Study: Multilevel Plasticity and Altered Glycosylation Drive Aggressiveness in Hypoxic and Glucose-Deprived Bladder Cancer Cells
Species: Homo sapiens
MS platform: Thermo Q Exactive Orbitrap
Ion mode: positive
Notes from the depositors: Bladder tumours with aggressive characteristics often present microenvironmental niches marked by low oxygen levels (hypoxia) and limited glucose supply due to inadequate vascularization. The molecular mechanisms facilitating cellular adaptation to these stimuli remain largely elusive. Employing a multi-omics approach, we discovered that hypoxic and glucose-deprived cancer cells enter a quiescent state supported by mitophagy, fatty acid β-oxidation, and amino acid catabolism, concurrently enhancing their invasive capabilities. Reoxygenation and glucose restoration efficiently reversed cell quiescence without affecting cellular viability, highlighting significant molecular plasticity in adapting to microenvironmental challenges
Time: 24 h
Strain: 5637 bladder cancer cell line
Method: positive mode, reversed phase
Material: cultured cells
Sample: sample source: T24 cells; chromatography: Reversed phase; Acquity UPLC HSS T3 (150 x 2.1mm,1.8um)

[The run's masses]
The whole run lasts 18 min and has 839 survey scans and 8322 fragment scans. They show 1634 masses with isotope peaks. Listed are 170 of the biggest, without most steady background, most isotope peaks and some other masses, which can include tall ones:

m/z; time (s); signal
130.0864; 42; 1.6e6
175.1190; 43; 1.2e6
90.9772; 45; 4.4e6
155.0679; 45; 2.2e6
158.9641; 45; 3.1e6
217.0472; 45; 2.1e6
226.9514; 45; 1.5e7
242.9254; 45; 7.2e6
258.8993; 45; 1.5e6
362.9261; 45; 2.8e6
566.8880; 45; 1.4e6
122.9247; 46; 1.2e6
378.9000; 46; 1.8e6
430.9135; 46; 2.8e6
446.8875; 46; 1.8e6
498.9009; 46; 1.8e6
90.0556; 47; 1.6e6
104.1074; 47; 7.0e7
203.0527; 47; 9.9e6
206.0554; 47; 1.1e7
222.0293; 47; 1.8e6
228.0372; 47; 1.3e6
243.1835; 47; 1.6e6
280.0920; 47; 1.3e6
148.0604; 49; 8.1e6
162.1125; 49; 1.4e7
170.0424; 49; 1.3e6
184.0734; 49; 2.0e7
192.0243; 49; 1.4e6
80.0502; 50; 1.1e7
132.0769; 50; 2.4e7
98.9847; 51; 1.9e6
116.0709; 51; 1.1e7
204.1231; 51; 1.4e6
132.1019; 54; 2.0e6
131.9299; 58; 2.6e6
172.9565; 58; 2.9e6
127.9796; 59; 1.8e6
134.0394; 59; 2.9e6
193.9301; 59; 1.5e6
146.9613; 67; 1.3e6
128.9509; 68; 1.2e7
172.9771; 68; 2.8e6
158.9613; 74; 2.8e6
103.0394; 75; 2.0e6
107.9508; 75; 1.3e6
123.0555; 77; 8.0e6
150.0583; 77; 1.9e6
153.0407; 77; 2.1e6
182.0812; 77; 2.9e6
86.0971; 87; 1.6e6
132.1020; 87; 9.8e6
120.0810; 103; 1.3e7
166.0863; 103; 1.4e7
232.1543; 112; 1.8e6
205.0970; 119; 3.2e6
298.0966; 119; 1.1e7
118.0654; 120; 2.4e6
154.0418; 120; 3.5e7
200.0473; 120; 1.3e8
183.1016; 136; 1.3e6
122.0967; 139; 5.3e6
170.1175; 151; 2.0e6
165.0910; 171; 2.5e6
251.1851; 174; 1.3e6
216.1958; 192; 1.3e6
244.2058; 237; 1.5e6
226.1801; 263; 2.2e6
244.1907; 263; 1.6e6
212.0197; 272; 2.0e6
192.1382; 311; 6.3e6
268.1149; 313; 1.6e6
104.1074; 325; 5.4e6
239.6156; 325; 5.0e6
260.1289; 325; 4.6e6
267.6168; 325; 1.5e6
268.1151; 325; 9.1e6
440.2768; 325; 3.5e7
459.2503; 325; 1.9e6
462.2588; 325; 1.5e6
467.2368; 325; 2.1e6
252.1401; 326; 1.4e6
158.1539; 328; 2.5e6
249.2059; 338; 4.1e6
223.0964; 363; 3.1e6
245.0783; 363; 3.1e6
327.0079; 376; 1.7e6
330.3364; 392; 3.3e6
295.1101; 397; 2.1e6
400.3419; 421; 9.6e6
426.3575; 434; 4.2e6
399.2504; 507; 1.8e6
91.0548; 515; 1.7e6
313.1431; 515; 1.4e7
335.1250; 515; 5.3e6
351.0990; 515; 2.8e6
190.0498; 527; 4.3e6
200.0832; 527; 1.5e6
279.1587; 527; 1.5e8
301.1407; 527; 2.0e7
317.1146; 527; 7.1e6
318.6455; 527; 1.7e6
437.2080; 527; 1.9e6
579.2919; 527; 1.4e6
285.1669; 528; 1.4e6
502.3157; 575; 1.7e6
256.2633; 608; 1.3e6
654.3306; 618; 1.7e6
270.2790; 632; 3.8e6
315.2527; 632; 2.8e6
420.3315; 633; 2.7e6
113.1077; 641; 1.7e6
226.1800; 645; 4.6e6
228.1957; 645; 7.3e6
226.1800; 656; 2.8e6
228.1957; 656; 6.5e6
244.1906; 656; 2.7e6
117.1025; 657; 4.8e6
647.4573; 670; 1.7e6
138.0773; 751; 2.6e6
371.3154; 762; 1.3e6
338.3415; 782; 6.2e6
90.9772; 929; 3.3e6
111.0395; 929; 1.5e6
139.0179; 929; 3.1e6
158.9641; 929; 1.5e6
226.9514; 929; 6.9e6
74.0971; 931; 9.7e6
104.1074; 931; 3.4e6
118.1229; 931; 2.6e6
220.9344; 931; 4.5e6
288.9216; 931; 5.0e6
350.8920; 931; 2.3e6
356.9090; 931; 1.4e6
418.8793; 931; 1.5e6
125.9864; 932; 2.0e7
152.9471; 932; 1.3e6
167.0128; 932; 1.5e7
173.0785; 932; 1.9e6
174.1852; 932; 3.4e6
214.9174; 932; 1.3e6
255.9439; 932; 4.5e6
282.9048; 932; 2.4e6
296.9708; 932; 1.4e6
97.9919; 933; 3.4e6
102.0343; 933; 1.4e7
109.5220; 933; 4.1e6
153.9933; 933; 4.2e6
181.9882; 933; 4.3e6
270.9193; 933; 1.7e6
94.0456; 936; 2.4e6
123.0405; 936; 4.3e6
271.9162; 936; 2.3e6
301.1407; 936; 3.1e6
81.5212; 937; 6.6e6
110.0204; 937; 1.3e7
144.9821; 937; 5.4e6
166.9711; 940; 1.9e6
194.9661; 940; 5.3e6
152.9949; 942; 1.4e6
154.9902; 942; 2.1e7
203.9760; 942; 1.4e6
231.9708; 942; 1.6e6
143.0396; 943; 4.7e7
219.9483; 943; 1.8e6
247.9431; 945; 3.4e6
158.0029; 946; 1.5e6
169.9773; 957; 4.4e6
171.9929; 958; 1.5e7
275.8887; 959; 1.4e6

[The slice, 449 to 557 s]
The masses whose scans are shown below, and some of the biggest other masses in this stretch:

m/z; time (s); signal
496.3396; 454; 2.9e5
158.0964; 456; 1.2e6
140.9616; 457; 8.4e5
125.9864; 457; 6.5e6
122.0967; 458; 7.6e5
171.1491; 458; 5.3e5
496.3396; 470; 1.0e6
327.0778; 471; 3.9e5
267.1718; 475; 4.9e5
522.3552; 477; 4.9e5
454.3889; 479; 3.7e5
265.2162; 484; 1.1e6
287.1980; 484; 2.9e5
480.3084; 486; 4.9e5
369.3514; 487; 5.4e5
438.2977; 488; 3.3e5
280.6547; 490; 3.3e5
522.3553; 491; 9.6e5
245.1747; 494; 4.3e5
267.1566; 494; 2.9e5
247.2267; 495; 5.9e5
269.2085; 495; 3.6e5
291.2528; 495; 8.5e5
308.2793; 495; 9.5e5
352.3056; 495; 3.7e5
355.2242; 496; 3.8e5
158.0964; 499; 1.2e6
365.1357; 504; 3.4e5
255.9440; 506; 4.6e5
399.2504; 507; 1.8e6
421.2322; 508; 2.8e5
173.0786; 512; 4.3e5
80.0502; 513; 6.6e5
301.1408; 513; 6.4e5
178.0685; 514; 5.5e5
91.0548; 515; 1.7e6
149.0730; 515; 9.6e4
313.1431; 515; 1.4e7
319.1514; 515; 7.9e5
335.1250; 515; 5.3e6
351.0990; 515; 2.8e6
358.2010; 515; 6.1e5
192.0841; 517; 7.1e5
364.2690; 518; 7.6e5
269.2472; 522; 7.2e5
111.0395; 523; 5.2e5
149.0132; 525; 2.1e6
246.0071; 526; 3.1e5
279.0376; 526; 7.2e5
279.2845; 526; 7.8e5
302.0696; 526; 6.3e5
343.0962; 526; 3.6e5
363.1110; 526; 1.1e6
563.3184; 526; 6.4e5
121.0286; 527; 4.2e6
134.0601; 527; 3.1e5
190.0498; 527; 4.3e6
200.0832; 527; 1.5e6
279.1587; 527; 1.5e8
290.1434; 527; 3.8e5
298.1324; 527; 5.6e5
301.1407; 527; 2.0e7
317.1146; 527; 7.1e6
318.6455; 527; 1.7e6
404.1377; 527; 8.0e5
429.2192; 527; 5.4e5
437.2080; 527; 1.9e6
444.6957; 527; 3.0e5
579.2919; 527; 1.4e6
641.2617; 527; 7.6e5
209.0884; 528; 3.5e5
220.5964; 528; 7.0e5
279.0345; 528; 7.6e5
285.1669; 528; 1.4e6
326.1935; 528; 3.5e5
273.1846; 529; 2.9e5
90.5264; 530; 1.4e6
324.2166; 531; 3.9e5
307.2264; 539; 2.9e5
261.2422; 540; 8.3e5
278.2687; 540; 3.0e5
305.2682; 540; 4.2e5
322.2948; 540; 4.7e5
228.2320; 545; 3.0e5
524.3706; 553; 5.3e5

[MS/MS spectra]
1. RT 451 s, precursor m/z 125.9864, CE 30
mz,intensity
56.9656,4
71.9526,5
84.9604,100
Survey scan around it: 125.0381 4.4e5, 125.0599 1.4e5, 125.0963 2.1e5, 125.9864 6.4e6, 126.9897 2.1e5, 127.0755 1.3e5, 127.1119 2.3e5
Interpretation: Reads as inorganic or metal-containing ion. (p = 0.65)

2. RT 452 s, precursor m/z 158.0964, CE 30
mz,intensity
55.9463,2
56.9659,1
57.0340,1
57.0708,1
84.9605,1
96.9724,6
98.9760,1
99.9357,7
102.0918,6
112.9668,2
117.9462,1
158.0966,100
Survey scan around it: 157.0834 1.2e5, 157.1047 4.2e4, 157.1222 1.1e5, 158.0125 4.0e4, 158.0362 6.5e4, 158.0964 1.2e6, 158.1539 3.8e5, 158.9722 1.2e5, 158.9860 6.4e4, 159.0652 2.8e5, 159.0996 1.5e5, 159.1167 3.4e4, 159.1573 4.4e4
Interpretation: Ion formula probably C11H12N+. Possibly formed in the source.

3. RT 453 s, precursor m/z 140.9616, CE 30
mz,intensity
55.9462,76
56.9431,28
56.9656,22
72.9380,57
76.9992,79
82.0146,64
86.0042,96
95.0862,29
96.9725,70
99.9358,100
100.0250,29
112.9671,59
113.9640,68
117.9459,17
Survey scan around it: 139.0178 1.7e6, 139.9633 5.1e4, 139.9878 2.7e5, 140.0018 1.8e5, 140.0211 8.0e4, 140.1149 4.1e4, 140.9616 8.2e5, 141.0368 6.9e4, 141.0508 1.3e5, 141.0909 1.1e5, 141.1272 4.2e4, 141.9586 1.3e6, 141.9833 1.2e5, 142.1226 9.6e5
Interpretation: Reads as inorganic or metal-containing ion. (p = 0.80)

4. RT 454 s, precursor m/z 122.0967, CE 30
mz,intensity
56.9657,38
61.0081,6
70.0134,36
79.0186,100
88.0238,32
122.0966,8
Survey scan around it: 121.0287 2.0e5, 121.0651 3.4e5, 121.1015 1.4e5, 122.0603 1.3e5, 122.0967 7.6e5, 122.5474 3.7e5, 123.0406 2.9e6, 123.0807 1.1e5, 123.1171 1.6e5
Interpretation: Ion formula probably C8H12N+. The call may need more than this one scan. Some main peaks are unassigned, so the spectrum may be mixed.

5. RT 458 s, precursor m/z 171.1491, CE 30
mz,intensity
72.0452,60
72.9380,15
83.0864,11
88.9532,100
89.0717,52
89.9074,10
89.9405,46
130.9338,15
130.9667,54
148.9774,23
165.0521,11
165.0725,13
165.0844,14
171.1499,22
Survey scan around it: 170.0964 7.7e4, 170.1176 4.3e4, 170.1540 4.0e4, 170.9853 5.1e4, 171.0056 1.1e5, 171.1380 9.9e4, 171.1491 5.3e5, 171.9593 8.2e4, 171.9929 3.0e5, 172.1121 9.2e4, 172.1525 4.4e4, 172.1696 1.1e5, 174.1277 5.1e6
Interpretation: The ion is C9H19N2O+. Some main peaks are unassigned, so the spectrum may be mixed.

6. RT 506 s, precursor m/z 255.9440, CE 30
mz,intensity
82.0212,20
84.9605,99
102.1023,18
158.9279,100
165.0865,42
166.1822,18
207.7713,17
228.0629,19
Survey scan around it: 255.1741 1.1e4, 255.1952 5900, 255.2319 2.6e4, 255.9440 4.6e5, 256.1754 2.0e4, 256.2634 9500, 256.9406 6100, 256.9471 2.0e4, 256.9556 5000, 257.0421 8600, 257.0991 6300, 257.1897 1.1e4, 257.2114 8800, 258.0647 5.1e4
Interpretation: Reads as inorganic or metal-containing ion. This scan alone may not settle the call. (p = 0.78)

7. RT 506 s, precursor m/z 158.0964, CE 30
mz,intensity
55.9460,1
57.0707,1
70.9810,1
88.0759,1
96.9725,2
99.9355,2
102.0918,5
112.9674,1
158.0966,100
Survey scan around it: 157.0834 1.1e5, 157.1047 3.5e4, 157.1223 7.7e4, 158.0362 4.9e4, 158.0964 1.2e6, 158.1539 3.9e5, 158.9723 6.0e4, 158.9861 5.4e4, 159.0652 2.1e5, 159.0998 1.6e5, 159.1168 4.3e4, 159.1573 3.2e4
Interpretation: Ion formula probably C11H12N+. Possibly formed in the source.

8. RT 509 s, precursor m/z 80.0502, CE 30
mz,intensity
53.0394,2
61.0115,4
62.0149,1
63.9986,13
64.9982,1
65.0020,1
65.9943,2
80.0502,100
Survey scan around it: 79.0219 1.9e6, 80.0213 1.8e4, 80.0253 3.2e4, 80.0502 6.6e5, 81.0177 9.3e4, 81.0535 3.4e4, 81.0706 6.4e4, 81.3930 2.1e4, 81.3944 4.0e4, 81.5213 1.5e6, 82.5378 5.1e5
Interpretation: Neutral losses: HCN to 53.0394. Small ions: 53.0394 C4H5+.

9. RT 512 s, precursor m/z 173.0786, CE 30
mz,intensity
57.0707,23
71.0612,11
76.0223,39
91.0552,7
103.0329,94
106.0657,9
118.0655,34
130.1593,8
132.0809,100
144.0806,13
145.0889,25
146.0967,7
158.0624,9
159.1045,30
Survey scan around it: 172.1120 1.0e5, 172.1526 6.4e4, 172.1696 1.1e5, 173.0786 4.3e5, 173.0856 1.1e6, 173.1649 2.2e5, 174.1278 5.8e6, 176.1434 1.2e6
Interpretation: Small ions: 106.0657 C7H8N+, 57.0707 C4H9+. The spectrum may be mixed.

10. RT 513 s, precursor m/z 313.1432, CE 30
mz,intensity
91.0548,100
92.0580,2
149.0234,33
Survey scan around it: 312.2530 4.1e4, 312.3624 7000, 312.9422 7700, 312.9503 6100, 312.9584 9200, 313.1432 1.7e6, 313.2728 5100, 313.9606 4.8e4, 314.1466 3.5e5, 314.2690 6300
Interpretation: [M+H]+ of C19H20O4; probably Benzyl butyl phthalate, CCCCOC(=O)c1ccccc1C(=O)OCc1ccccc1 or a near isomer. (p = 0.86). Class: Benzene and substituted derivatives.
Assigned peaks:
- 91.0548: C7H7+
- 149.0234: C8H5O3+ (loss of C11H16O)

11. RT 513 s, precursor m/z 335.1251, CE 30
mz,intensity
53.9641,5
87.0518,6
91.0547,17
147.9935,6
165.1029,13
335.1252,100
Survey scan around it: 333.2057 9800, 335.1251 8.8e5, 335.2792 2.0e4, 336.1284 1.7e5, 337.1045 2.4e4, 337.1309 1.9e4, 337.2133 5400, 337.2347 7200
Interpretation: Comes out with scan 10, and together they fit one molecule, C19H20O4, as [M+H]+ there and [M+Na]+ here. That would make the ion C19H20NaO4+.

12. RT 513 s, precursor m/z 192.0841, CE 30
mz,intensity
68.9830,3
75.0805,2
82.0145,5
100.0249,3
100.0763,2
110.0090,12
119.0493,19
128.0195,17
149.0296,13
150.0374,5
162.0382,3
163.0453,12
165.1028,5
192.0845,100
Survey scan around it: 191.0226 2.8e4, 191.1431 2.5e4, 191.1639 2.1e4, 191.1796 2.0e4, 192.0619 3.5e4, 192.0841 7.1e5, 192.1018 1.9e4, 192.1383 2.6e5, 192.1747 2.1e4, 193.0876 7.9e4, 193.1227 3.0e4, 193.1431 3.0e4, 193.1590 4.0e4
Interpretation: The ion is C11H14NS+. This scan alone may not settle the call.

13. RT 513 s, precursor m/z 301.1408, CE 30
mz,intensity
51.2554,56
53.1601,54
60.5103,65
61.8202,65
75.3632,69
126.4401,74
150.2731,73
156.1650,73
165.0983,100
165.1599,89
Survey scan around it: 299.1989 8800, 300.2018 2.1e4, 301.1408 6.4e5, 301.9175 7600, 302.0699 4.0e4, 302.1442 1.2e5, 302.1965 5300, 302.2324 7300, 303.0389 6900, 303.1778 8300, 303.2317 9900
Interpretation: The ion is C16H22NaO4+. This ion alone may not settle the call. Some main peaks are unassigned, so the spectrum may be mixed.

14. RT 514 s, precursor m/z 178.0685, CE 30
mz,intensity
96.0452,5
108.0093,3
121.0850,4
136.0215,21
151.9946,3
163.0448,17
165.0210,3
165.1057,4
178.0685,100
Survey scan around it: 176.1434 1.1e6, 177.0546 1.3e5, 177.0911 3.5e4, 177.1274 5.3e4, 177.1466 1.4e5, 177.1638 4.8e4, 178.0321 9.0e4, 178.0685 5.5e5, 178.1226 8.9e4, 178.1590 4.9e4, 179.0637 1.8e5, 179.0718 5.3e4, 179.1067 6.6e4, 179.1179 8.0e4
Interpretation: The ion is C10H12NS+. This scan alone may not settle the call. (p = 0.97).
Assigned peaks:
- 136.0215: C7H6NS+ (loss of C3H6)
- 163.0448: C9H9NS+•
- 178.0685: precursor

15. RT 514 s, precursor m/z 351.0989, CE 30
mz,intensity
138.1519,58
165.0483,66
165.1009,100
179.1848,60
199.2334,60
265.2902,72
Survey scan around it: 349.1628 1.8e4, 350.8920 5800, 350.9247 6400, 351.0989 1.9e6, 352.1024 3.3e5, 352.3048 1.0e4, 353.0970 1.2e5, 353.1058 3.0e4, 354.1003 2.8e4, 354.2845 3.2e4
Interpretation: Comes out with scan 10, and together they fit one molecule, C19H20O4, as [M+H]+ there and [M+K]+ here. So this ion is probably C19H20KO4+.

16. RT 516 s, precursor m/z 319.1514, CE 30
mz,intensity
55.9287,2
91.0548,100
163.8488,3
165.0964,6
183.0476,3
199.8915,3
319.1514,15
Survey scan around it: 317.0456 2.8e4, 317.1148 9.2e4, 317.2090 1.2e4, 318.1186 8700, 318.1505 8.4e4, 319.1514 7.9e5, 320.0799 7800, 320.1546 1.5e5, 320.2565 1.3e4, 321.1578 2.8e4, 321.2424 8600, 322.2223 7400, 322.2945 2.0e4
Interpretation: Small ions: 91.0548 C7H7+. Possible markers: 91.0548 (benzyl or tropylium).

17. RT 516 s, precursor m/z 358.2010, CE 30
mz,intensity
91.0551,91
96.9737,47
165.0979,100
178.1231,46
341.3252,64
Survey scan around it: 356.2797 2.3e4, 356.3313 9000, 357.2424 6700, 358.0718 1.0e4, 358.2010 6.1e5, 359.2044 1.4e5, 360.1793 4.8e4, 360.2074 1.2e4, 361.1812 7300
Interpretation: Ion formula probably C21H28NO4+.

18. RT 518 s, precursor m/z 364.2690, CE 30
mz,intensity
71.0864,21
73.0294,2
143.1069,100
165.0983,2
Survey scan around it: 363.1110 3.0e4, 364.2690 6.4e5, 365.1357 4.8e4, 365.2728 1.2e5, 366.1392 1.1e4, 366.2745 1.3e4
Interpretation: Ion C18H38NO6+, likely [M+NH4]+ of C18H34O6; structure open. (p = 0.88).
Assigned peaks:
- 71.0864: C5H11+
- 143.1069: C8H15O2+
Candidates for C18H34O6 [M+NH4]+, with the chance of each:
- 0.10 CCC(CC)C(=O)OCCOCCOCCOC(=O)C(CC)CC
- 0.07 CCC(C)(C)C(=O)OCCOCCOCCOC(=O)C(C)(C)CC
- 0.83 not listed

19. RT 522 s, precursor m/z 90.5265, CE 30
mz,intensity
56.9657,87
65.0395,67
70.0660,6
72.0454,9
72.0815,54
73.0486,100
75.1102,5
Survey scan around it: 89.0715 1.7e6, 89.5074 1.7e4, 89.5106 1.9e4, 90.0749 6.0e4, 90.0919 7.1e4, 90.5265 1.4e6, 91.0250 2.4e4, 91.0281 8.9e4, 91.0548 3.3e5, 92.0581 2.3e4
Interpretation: No confident match or formula.

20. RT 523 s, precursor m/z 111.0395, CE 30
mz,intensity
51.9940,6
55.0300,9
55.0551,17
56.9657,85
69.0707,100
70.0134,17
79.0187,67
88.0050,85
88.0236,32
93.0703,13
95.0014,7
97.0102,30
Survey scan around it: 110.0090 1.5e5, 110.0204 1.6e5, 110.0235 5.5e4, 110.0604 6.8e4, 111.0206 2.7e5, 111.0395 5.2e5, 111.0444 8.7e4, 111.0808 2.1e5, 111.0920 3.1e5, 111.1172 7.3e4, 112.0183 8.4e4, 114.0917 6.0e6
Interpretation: No confident match or formula. The spectrum may be mixed.

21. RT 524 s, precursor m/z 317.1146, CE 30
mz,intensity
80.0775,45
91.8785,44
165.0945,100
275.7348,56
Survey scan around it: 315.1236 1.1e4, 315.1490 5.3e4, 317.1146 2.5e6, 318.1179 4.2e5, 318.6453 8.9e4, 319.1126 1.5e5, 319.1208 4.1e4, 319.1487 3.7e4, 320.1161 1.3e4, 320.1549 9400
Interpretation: The ion is C16H22KO4+. This ion alone may not settle the call. Some main peaks are unassigned, so the spectrum may be mixed.

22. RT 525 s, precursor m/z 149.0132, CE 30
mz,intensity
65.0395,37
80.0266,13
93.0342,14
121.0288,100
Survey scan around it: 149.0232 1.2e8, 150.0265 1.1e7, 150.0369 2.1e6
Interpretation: Unassigned. The spectrum may be mixed.

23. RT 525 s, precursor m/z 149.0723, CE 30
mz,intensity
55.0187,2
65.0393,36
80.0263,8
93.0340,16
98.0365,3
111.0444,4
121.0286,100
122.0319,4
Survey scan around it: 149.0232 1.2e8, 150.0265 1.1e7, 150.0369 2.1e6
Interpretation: Small ions: 93.0340 C6H5O+, 65.0393 C5H5+. The spectrum may be mixed.

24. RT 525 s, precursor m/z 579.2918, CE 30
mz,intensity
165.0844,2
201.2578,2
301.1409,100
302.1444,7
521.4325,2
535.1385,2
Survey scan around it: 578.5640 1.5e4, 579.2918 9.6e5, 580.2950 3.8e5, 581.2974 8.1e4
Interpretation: Comes out with scan 21, and the two masses fit one molecule, C16H22O4, as [M+K]+ there and [2M+Na]+ here. That would make the ion C32H44NaO8+.

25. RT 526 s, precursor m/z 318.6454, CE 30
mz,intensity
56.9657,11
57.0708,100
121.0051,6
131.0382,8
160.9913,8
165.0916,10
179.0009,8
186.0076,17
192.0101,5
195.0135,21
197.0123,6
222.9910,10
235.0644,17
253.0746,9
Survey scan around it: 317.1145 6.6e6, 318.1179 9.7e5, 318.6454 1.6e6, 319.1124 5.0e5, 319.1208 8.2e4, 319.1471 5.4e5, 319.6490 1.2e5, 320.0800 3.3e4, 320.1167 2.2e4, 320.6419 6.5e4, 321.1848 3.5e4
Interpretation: Reads as multiply charged ion. This ion alone may not settle the call. (p = 0.90) The spectrum may be mixed.

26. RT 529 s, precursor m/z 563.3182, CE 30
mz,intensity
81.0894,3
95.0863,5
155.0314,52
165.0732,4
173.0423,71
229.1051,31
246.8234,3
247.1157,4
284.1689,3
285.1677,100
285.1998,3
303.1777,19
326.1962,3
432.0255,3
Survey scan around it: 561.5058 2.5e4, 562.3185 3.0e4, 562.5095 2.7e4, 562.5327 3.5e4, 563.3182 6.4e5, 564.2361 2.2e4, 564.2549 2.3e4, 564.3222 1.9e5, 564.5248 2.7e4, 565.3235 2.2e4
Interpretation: Not annotated.

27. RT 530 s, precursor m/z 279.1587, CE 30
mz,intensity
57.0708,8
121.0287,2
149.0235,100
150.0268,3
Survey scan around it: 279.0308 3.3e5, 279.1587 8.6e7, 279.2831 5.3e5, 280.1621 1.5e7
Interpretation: Comes out with scan 21, and together they fit one molecule, C16H22O4, as [M+K]+ there and [M+H]+ here. Tentatively Dibutyl phthalate, CCCCOC(=O)c1ccccc1C(=O)OCCCC or a related isomer (C16H22O4, [M+H]+). (p = 0.68). Class: Benzene and substituted derivatives.
Assigned peaks:
- 57.0708: C4H9+
- 149.0235: C8H5O3+ (loss of C8H18O)

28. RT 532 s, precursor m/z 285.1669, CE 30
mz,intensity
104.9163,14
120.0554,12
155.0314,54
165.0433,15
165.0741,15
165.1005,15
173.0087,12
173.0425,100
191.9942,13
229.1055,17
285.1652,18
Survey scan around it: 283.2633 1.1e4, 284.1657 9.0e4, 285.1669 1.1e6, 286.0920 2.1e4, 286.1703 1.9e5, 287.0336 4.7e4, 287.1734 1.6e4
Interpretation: Neutral losses: C4H8 to 229.1055. Small ions: 120.0554 C6H6N3+.

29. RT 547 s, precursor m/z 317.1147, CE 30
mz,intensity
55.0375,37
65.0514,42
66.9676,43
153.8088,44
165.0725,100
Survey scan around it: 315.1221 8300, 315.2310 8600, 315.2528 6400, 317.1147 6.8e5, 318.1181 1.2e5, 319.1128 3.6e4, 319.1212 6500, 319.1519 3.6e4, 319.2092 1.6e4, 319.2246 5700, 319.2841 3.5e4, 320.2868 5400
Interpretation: This mass peaks at the same time as that of scan 27, and the two masses fit one molecule, C16H22O4, as [M+H]+ there and [M+K]+ here. The ion is then C16H22KO4+.

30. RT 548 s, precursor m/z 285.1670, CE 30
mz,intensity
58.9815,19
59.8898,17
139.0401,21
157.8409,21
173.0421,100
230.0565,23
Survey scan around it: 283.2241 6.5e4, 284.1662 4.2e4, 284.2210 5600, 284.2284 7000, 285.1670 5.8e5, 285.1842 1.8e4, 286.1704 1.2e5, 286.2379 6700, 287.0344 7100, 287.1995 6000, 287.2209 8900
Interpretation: Candidate ion formulas, none certain: C19H25S+, score 0.08.

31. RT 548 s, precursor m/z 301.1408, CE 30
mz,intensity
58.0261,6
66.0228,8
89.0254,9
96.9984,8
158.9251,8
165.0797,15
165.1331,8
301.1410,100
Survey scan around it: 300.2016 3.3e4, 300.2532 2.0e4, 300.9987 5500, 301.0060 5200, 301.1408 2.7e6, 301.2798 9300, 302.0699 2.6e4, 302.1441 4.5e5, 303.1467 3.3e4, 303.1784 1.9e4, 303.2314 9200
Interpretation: This mass peaks at the same time as that of scan 27, and together they fit one molecule, C16H22O4, as [M+H]+ there and [M+Na]+ here. That would make the ion C16H22NaO4+.

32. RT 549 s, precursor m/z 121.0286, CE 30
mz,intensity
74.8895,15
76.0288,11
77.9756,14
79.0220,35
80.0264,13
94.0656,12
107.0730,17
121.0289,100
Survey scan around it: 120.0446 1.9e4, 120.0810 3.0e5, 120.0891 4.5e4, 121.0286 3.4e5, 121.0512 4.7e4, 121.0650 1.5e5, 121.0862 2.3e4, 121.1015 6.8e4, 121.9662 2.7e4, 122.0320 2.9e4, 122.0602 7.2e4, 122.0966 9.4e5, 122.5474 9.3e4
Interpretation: Ion formula probably C7H5O2+. This scan alone may not settle the call.

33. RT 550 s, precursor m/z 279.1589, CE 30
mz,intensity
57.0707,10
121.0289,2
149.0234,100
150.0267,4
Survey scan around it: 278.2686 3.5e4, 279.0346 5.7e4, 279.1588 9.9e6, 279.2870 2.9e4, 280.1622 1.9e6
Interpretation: This mass peaks at the same time as that of scan 21, and the two masses fit one molecule, C16H22O4, as [M+K]+ there and [M+H]+ here. Tentatively Dibutyl phthalate, CCCCOC(=O)c1ccccc1C(=O)OCCCC or a related isomer (C16H22O4, [M+H]+). (p = 0.68).
Assigned peaks:
- 57.0707: C4H9+
- 149.0234: C8H5O3+ (loss of C8H18O)

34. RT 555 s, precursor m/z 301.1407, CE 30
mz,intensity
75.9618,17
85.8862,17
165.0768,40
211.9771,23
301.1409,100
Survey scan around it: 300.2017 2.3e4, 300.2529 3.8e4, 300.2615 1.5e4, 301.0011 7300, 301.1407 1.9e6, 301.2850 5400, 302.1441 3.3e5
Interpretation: This mass peaks at the same time as that of scan 27, and the two masses fit one molecule, C16H22O4, as [M+H]+ there and [M+Na]+ here. The ion is then C16H22NaO4+.

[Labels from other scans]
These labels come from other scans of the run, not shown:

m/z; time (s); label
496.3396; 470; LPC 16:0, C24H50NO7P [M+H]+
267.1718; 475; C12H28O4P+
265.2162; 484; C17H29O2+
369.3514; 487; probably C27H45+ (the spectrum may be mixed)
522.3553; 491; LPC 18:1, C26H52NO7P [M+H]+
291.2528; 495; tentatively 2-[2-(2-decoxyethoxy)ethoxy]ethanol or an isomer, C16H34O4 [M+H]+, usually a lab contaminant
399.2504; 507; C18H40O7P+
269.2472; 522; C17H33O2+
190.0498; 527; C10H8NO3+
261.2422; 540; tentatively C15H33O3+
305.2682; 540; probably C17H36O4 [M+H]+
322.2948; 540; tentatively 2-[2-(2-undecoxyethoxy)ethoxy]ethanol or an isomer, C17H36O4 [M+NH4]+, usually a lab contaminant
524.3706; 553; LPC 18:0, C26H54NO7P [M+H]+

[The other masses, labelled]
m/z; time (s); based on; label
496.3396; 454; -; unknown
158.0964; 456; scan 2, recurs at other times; tentatively C11H12N+ (perhaps background, or a peak's tail)
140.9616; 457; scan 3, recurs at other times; probably an inorganic or metal-containing ion (perhaps background, or a peak's tail)
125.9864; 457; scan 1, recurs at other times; probably an inorganic or metal-containing ion (perhaps background, or a peak's tail)
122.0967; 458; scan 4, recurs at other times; tentatively C8H12N+ (the spectrum may be mixed) (perhaps background, or a peak's tail)
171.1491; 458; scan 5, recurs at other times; probably C9H19N2O+ (the spectrum may be mixed) (perhaps background, or a peak's tail)
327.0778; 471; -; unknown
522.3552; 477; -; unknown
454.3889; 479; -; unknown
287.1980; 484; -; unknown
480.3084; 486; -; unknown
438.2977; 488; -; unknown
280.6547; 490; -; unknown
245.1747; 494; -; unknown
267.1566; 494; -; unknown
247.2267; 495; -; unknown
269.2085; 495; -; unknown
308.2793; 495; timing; probably [M+NH4]+ of the molecule that gives 291.2528 (tentatively 2-[2-(2-decoxyethoxy)ethoxy]ethanol or an isomer), usually a lab contaminant
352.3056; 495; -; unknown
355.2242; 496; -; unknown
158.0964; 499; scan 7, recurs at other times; tentatively C11H12N+ (perhaps background, or a peak's tail)
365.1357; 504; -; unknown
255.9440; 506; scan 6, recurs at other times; probably an inorganic or metal-containing ion (perhaps background, or a peak's tail)
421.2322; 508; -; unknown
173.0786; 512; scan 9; unknown
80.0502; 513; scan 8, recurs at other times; unknown (perhaps background, or a peak's tail)
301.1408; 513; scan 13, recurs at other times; probably C16H22NaO4+ (the spectrum may be mixed) (perhaps background, or a peak's tail)
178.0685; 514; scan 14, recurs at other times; probably C10H12NS+ (perhaps background, or a peak's tail)
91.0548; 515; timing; probably an in-source fragment of the molecule that gives 313.1431 (likely Benzyl butyl phthalate or an isomer), usually a lab contaminant
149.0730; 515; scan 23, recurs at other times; unknown (perhaps background, or a peak's tail)
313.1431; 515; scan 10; likely Benzyl butyl phthalate or an isomer, C19H20O4 [M+H]+, usually a lab contaminant
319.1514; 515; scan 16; unknown
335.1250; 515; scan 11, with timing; probably [M+Na]+ of the molecule that gives 313.1431 (likely Benzyl butyl phthalate or an isomer), usually a lab contaminant
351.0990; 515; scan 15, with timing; probably [M+K]+ of the molecule that gives 313.1431 (likely Benzyl butyl phthalate or an isomer), usually a lab contaminant
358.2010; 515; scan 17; tentatively C21H28NO4+
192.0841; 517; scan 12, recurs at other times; probably C11H14NS+ (perhaps background, or a peak's tail)
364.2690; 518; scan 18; probably C18H34O6 [M+NH4]+
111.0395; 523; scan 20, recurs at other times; unknown (perhaps background, or a peak's tail)
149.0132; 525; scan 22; unknown
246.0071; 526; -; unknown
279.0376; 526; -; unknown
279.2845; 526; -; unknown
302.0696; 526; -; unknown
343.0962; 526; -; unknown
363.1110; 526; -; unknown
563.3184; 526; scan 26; unknown
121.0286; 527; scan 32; tentatively C7H5O2+
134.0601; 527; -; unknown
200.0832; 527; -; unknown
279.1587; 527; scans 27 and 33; tentatively Dibutyl phthalate or an isomer, C16H22O4 [M+H]+, usually a lab contaminant
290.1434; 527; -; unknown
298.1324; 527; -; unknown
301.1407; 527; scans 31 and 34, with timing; probably [M+Na]+ of the molecule that gives 279.1587 (tentatively Dibutyl phthalate or an isomer), usually a lab contaminant
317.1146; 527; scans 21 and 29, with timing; probably [M+K]+ of the molecule that gives 279.1587 (tentatively Dibutyl phthalate or an isomer), usually a lab contaminant
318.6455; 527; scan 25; probably a multiply charged ion
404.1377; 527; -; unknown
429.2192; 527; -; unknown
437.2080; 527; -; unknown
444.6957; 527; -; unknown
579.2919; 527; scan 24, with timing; probably [2M+Na]+ of the molecule that gives 279.1587 (tentatively Dibutyl phthalate or an isomer), usually a lab contaminant
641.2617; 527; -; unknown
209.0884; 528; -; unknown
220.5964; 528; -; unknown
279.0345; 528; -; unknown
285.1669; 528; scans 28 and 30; unknown
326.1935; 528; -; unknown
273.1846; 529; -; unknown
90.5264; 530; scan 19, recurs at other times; unknown (perhaps background, or a peak's tail)
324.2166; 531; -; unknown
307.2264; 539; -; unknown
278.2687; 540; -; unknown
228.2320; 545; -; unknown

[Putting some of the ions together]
- At 495 s, 2 masses probably come from one molecule, tentatively 2-[2-(2-decoxyethoxy)ethoxy]ethanol or an isomer (C16H34O4), usually a lab contaminant: 291.2528 [M+H]+ and 308.2793 [M+NH4]+.
- At 515 s, 4 masses probably come from one molecule, likely Benzyl butyl phthalate or an isomer (C19H20O4), usually a lab contaminant: 313.1431 [M+H]+, 335.1250 [M+Na]+, 351.0990 [M+K]+ and 91.0548 fragment.
- At 527 s, 4 masses probably come from one molecule, tentatively Dibutyl phthalate or an isomer (C16H22O4), usually a lab contaminant: 279.1587 [M+H]+, 301.1407 [M+Na]+, 317.1146 [M+K]+ and 579.2919 [2M+Na]+.